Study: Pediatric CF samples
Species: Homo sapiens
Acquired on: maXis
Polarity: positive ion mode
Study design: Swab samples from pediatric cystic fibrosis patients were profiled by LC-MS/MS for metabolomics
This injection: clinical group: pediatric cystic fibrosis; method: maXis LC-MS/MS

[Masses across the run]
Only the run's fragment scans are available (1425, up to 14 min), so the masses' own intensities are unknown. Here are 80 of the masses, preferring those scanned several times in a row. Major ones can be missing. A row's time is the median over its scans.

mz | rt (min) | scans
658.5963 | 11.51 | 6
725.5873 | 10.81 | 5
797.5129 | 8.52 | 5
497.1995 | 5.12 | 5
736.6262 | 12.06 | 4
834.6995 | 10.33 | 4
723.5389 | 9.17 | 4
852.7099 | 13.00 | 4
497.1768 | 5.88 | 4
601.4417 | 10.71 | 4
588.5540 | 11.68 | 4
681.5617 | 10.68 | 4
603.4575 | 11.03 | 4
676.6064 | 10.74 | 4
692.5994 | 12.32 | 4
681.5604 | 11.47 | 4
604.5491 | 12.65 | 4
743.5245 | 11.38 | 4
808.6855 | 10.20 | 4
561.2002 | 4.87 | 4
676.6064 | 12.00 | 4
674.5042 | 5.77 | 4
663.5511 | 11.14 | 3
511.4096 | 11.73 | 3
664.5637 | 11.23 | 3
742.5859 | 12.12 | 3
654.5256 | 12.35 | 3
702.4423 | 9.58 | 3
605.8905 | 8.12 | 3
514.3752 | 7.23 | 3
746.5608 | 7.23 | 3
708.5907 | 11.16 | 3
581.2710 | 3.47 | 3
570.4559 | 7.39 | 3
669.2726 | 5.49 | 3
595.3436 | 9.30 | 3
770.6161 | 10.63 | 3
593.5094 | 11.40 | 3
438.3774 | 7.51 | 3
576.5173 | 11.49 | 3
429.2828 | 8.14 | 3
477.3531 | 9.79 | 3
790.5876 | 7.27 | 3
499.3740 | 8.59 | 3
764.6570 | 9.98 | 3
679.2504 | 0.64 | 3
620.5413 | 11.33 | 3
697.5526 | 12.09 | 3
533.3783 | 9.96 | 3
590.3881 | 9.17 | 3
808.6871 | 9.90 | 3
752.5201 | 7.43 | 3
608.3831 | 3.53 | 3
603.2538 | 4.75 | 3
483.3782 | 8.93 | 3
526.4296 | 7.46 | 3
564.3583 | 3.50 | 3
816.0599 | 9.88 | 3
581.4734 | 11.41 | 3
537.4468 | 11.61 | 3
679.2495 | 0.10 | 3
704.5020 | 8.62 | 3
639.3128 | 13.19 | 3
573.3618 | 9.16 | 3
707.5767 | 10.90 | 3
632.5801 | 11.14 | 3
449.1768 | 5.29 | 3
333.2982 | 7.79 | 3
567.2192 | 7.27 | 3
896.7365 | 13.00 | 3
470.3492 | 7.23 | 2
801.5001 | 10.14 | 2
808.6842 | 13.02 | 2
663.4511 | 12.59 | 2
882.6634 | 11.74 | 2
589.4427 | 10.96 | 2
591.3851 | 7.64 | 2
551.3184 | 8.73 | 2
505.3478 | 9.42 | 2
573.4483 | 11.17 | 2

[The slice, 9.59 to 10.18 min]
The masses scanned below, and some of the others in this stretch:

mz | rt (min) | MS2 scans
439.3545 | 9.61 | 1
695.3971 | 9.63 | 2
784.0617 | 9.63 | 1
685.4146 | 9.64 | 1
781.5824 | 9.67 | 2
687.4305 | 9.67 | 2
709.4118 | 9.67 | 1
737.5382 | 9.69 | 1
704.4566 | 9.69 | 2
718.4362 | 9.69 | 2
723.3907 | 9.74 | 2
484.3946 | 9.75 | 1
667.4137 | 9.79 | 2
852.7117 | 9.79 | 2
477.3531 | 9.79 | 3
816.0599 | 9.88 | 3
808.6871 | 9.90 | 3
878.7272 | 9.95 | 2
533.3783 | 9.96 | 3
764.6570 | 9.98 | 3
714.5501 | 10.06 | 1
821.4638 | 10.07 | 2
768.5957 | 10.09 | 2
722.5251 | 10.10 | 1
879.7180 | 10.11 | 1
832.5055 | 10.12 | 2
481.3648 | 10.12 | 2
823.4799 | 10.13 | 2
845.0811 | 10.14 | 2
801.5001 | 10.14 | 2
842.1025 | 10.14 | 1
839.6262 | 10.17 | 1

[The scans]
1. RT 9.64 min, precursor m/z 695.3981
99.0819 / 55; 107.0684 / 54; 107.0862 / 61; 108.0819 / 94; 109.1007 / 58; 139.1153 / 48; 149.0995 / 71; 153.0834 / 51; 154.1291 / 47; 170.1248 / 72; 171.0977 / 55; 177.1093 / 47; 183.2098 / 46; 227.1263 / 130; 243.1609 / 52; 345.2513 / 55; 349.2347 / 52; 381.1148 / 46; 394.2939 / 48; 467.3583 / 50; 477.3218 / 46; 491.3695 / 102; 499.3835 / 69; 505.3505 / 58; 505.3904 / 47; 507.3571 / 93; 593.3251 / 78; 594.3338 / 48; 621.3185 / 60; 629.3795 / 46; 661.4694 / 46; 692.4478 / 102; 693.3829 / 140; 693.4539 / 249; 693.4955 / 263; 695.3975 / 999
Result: By mass alone: 109.1007 C8H13+.

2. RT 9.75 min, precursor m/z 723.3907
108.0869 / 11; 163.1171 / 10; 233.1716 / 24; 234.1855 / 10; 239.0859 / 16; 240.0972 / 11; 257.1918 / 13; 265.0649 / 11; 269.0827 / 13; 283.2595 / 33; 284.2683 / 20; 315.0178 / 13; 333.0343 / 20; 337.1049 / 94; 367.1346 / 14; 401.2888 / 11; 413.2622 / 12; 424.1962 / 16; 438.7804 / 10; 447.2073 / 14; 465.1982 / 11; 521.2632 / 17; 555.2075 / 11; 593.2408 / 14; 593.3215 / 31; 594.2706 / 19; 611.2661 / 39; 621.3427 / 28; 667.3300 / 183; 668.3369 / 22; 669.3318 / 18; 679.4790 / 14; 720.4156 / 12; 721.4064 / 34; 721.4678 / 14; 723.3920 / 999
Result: Mass differences fit C4H8 to 667.3300.

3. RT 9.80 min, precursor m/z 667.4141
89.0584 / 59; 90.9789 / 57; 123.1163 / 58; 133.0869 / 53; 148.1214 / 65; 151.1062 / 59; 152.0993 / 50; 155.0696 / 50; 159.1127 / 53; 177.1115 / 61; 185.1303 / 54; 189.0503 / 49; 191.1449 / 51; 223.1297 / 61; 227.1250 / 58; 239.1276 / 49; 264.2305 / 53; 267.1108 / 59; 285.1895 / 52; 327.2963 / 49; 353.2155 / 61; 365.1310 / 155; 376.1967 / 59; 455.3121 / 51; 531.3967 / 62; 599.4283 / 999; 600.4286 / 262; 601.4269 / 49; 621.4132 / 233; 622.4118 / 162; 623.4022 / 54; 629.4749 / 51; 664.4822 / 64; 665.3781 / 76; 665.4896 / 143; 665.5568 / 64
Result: Best ion formula, uncertain: C38H60NaO8+. This scan alone may not settle the call. (p = 0.67).
Fragment ions: 90.9789 C3NaO2+; 123.1163 C9H15+; 155.0696 C8H11O3+; 223.1297 C11H20NaO3+; 227.1250 C10H20NaO4+; 239.1276 C13H19O4+; 353.2155 C16H33O8+; 621.4132 C37H58NaO6+

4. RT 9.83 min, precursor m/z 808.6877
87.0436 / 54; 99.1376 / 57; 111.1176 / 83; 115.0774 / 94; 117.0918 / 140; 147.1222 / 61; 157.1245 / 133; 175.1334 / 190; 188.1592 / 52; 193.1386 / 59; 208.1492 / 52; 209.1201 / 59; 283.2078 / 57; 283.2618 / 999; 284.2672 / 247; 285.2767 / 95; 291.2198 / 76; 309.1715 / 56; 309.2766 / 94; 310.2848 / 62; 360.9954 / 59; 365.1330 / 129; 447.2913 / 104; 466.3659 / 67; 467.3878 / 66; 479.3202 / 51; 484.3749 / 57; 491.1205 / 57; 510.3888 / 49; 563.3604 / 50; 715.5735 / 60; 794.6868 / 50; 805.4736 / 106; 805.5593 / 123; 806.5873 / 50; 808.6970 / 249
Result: Best ion formula, uncertain: C45H94NO10+. This scan alone may not settle the call.

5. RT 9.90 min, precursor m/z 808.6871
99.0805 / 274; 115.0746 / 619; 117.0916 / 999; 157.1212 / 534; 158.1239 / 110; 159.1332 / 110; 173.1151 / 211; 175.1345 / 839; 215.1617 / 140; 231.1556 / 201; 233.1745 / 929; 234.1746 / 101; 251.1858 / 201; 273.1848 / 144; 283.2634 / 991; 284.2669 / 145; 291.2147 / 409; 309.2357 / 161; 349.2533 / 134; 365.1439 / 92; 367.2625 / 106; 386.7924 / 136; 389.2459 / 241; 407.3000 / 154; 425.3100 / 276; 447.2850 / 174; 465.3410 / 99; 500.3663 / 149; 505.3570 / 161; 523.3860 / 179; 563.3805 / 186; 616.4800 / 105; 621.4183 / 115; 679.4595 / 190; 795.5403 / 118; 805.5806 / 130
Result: Best ion formula, uncertain: C45H94NO10+. This scan alone may not settle the call. (p = 0.65).
Fragment ions: 99.0805 C6H11O+; 115.0746 C6H11O2+; 117.0916 C6H13O2+; 157.1212 C9H17O2+; 175.1345 C12H17N+•; 233.1745 C12H25O4+; 251.1858 C12H27O5+; 273.1848 C18H25O2+; 283.2634 C18H35O2+; 291.2147 C15H31O5+; 349.2533 C25H33O+; 367.2625 C25H35O2+; 407.3000 C21H43O7+; 425.3100 C21H45O8+; 465.3410 C24H49O8+

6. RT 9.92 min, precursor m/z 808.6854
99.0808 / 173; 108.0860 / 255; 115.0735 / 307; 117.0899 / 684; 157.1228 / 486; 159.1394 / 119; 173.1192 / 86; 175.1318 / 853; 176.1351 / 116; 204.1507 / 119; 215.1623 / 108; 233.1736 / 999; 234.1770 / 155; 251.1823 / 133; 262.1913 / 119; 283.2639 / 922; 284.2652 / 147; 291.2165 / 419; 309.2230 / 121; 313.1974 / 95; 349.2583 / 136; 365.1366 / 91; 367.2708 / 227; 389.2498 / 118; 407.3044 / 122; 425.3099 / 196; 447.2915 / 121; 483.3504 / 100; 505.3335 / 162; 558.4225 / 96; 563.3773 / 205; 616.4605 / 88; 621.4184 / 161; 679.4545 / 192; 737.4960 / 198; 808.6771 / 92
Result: Best ion formula, uncertain: C45H94NO10+. This scan alone may not settle the call. (p = 0.79).
Fragment ions: 99.0808 C6H11O+; 117.0899 C6H13O2+; 157.1228 C9H17O2+; 175.1318 C9H19O3+; 204.1507 C14H20O+•; 233.1736 C12H25O4+; 262.1913 C17H26O2+•; 291.2165 C15H31O5+; 349.2583 C18H37O6+; 367.2708 C21H37NO4+•; 425.3099 C21H45O8+; 483.3504 C24H51O9+; 808.6771 C45H94NO10+ (precursor)

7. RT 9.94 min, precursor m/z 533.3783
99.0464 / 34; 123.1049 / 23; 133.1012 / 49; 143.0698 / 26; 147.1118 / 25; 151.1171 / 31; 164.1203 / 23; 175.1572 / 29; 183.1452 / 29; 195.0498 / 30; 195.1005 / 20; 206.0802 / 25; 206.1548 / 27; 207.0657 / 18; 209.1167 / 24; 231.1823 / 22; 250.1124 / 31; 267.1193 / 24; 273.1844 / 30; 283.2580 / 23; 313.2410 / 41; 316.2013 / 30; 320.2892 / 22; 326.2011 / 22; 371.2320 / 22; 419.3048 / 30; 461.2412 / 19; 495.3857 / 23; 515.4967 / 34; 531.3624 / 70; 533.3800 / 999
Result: Best ion formula, uncertain: C30H54NaO6+. This ion alone may not settle the call.

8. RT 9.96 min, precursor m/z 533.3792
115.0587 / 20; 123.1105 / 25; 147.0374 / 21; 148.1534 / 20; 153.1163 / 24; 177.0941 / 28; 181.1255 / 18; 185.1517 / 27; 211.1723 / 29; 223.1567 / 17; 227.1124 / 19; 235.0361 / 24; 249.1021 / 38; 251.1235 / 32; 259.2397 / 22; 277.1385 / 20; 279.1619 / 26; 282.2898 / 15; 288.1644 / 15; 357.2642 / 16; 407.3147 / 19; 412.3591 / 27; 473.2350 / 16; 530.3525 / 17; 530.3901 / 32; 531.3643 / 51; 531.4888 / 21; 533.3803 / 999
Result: Best ion formula, uncertain: C30H54NaO6+. This ion alone may not settle the call.

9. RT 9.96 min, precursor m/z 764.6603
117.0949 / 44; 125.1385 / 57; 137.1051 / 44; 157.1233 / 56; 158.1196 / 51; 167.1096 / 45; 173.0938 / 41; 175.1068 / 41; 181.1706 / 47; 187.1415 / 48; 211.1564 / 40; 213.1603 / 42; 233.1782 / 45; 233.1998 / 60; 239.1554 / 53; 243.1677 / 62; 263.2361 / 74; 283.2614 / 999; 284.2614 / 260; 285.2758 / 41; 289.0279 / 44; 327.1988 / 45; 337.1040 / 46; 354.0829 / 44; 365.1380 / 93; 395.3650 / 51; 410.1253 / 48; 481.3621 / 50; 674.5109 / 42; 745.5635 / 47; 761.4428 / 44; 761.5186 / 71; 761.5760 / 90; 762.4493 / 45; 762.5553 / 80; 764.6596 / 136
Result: Best ion formula, uncertain: C43H90NO9+. This scan alone may not settle the call. (p = 0.72).
Structure candidates for C43H86O9 [M+NH4]+, most likely first: 0.34 CCCCCCCCCCCCCCCC(=O)OCCOCCOCCOCCOCCOCCOCCOCCCCCCCCCCCCC; 0.66 other
Fragment ions: 263.2361 C18H31O+; 283.2614 C18H35O2+; 327.1988 C14H31O8+; 395.3650 C29H47+; 764.6596 C43H90NO9+ (precursor)

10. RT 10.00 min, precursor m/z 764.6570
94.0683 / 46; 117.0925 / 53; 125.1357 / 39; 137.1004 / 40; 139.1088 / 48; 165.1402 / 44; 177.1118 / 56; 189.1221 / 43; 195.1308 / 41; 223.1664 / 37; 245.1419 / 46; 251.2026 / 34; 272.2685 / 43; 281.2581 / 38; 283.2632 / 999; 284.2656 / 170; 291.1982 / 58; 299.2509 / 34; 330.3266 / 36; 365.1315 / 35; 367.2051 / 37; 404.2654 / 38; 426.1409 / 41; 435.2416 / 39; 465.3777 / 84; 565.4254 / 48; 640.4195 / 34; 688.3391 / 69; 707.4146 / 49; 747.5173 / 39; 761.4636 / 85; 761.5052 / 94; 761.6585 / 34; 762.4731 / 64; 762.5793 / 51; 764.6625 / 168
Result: Best ion formula, uncertain: C43H90NO9+. This scan alone may not settle the call. (p = 0.72).
Structure candidates for C43H86O9 [M+NH4]+, most likely first: 0.34 CCCCCCCCCCCCCCCC(=O)OCCOCCOCCOCCOCCOCCOCCOCCCCCCCCCCCCC; 0.66 other
Fragment ions: 283.2632 C18H35O2+; 465.3777 C25H53O7+; 764.6625 C43H90NO9+ (precursor)

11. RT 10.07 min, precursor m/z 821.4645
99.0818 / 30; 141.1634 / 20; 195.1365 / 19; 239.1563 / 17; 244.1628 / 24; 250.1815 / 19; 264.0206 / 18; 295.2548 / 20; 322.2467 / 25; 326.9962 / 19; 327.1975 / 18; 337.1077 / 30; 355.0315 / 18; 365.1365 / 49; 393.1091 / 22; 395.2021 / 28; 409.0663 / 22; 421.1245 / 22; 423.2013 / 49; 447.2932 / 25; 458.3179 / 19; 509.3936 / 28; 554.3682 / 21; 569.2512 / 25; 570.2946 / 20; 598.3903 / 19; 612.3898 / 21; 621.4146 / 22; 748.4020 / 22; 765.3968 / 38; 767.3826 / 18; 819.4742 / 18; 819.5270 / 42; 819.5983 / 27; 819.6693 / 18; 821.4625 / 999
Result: Best ion formula, uncertain: C42H70NaO14+. This scan alone may not settle the call. (p = 0.76).
Fragment ions: 141.1634 C10H21+; 195.1365 C12H19O2+; 337.1077 C20H17O5+; 395.2021 C19H32NaO7+; 423.2013 C22H31O8+; 509.3936 C32H54NaO3+; 748.4020 C38H61NaO13+•; 821.4625 C42H70NaO14+ (precursor)

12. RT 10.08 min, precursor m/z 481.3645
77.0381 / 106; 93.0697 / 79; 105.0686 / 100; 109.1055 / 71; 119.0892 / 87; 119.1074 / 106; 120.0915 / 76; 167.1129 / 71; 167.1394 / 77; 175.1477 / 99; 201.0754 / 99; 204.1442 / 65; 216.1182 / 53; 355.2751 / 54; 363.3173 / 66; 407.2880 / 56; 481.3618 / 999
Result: Best ion formula, uncertain: C30H50NaO3+. This ion alone may not settle the call.

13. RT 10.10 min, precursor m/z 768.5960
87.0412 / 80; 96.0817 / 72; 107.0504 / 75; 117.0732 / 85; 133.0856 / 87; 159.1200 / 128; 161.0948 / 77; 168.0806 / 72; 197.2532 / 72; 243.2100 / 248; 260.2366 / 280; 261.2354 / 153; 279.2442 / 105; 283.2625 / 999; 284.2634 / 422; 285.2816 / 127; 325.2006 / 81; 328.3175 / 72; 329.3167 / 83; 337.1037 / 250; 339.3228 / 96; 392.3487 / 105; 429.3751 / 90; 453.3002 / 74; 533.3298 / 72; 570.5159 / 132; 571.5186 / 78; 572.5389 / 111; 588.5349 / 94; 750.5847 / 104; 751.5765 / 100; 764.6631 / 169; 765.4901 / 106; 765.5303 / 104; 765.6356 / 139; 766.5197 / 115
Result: Best ion formula, uncertain: C44H82NO9+. This scan alone may not settle the call.

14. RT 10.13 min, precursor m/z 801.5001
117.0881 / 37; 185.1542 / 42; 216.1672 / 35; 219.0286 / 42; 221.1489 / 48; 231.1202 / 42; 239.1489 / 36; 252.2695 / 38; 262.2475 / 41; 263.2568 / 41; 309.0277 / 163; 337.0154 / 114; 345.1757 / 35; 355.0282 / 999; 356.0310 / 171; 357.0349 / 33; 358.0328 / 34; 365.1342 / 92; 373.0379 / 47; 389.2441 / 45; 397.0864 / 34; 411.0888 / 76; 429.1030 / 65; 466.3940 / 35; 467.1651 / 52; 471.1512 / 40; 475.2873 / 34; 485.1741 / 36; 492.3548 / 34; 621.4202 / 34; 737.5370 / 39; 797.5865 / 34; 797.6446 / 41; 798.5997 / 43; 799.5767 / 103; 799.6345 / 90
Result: Best ion formula, uncertain: C42H73O14+. This scan alone may not settle the call. (p = 0.83).
Fragment ions: 219.0286 C11H7O5+; 355.0282 C14H11O11+; 373.0379 C14H13O12+; 411.0888 C18H19O11+; 429.1030 C18H21O12+

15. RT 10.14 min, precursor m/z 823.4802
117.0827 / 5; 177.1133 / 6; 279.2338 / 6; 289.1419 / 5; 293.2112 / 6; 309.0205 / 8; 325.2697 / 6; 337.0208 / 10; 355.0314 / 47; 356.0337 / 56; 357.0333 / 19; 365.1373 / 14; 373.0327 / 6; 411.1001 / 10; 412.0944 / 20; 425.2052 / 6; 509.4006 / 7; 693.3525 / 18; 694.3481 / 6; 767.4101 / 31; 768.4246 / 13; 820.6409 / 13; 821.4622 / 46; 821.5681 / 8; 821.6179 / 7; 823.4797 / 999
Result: Best ion formula, uncertain: C42H72NaO14+. This scan alone may not settle the call.

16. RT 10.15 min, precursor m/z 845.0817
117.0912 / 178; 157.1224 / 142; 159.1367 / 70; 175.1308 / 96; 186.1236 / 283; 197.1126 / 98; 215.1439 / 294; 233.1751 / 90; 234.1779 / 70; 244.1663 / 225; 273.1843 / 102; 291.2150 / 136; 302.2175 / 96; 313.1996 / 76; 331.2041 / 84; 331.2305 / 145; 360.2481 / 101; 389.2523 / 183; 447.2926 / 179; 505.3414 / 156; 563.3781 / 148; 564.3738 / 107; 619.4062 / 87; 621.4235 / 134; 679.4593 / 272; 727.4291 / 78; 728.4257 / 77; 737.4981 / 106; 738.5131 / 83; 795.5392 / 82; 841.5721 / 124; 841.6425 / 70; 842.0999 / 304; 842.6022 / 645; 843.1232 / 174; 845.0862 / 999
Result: By mass alone: 157.1224 C9H17O2+, 117.0912 C6H13O2+.

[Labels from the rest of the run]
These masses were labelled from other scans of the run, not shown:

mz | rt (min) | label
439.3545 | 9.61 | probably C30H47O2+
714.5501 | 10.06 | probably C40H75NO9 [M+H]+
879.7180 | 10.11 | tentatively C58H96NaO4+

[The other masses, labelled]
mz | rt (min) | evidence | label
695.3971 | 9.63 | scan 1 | unassigned
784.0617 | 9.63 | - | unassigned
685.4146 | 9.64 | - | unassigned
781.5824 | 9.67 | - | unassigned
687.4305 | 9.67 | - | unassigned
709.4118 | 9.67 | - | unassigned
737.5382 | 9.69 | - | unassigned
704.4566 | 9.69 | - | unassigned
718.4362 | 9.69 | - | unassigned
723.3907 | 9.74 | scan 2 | unassigned
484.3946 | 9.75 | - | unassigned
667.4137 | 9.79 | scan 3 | tentatively C38H60NaO8+
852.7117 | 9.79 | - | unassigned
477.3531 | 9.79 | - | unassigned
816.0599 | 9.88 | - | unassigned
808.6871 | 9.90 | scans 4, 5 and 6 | tentatively C45H94NO10+
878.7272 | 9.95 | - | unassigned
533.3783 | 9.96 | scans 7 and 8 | tentatively C30H54NaO6+
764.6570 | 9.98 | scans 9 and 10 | tentatively C43H90NO9+
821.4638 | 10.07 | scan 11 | tentatively C42H70NaO14+
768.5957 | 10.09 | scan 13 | tentatively C44H82NO9+
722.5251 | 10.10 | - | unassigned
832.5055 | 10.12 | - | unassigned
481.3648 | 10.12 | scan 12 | tentatively C30H50NaO3+
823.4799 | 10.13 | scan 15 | tentatively C42H72NaO14+
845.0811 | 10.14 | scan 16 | unassigned
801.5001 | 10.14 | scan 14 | tentatively C42H73O14+
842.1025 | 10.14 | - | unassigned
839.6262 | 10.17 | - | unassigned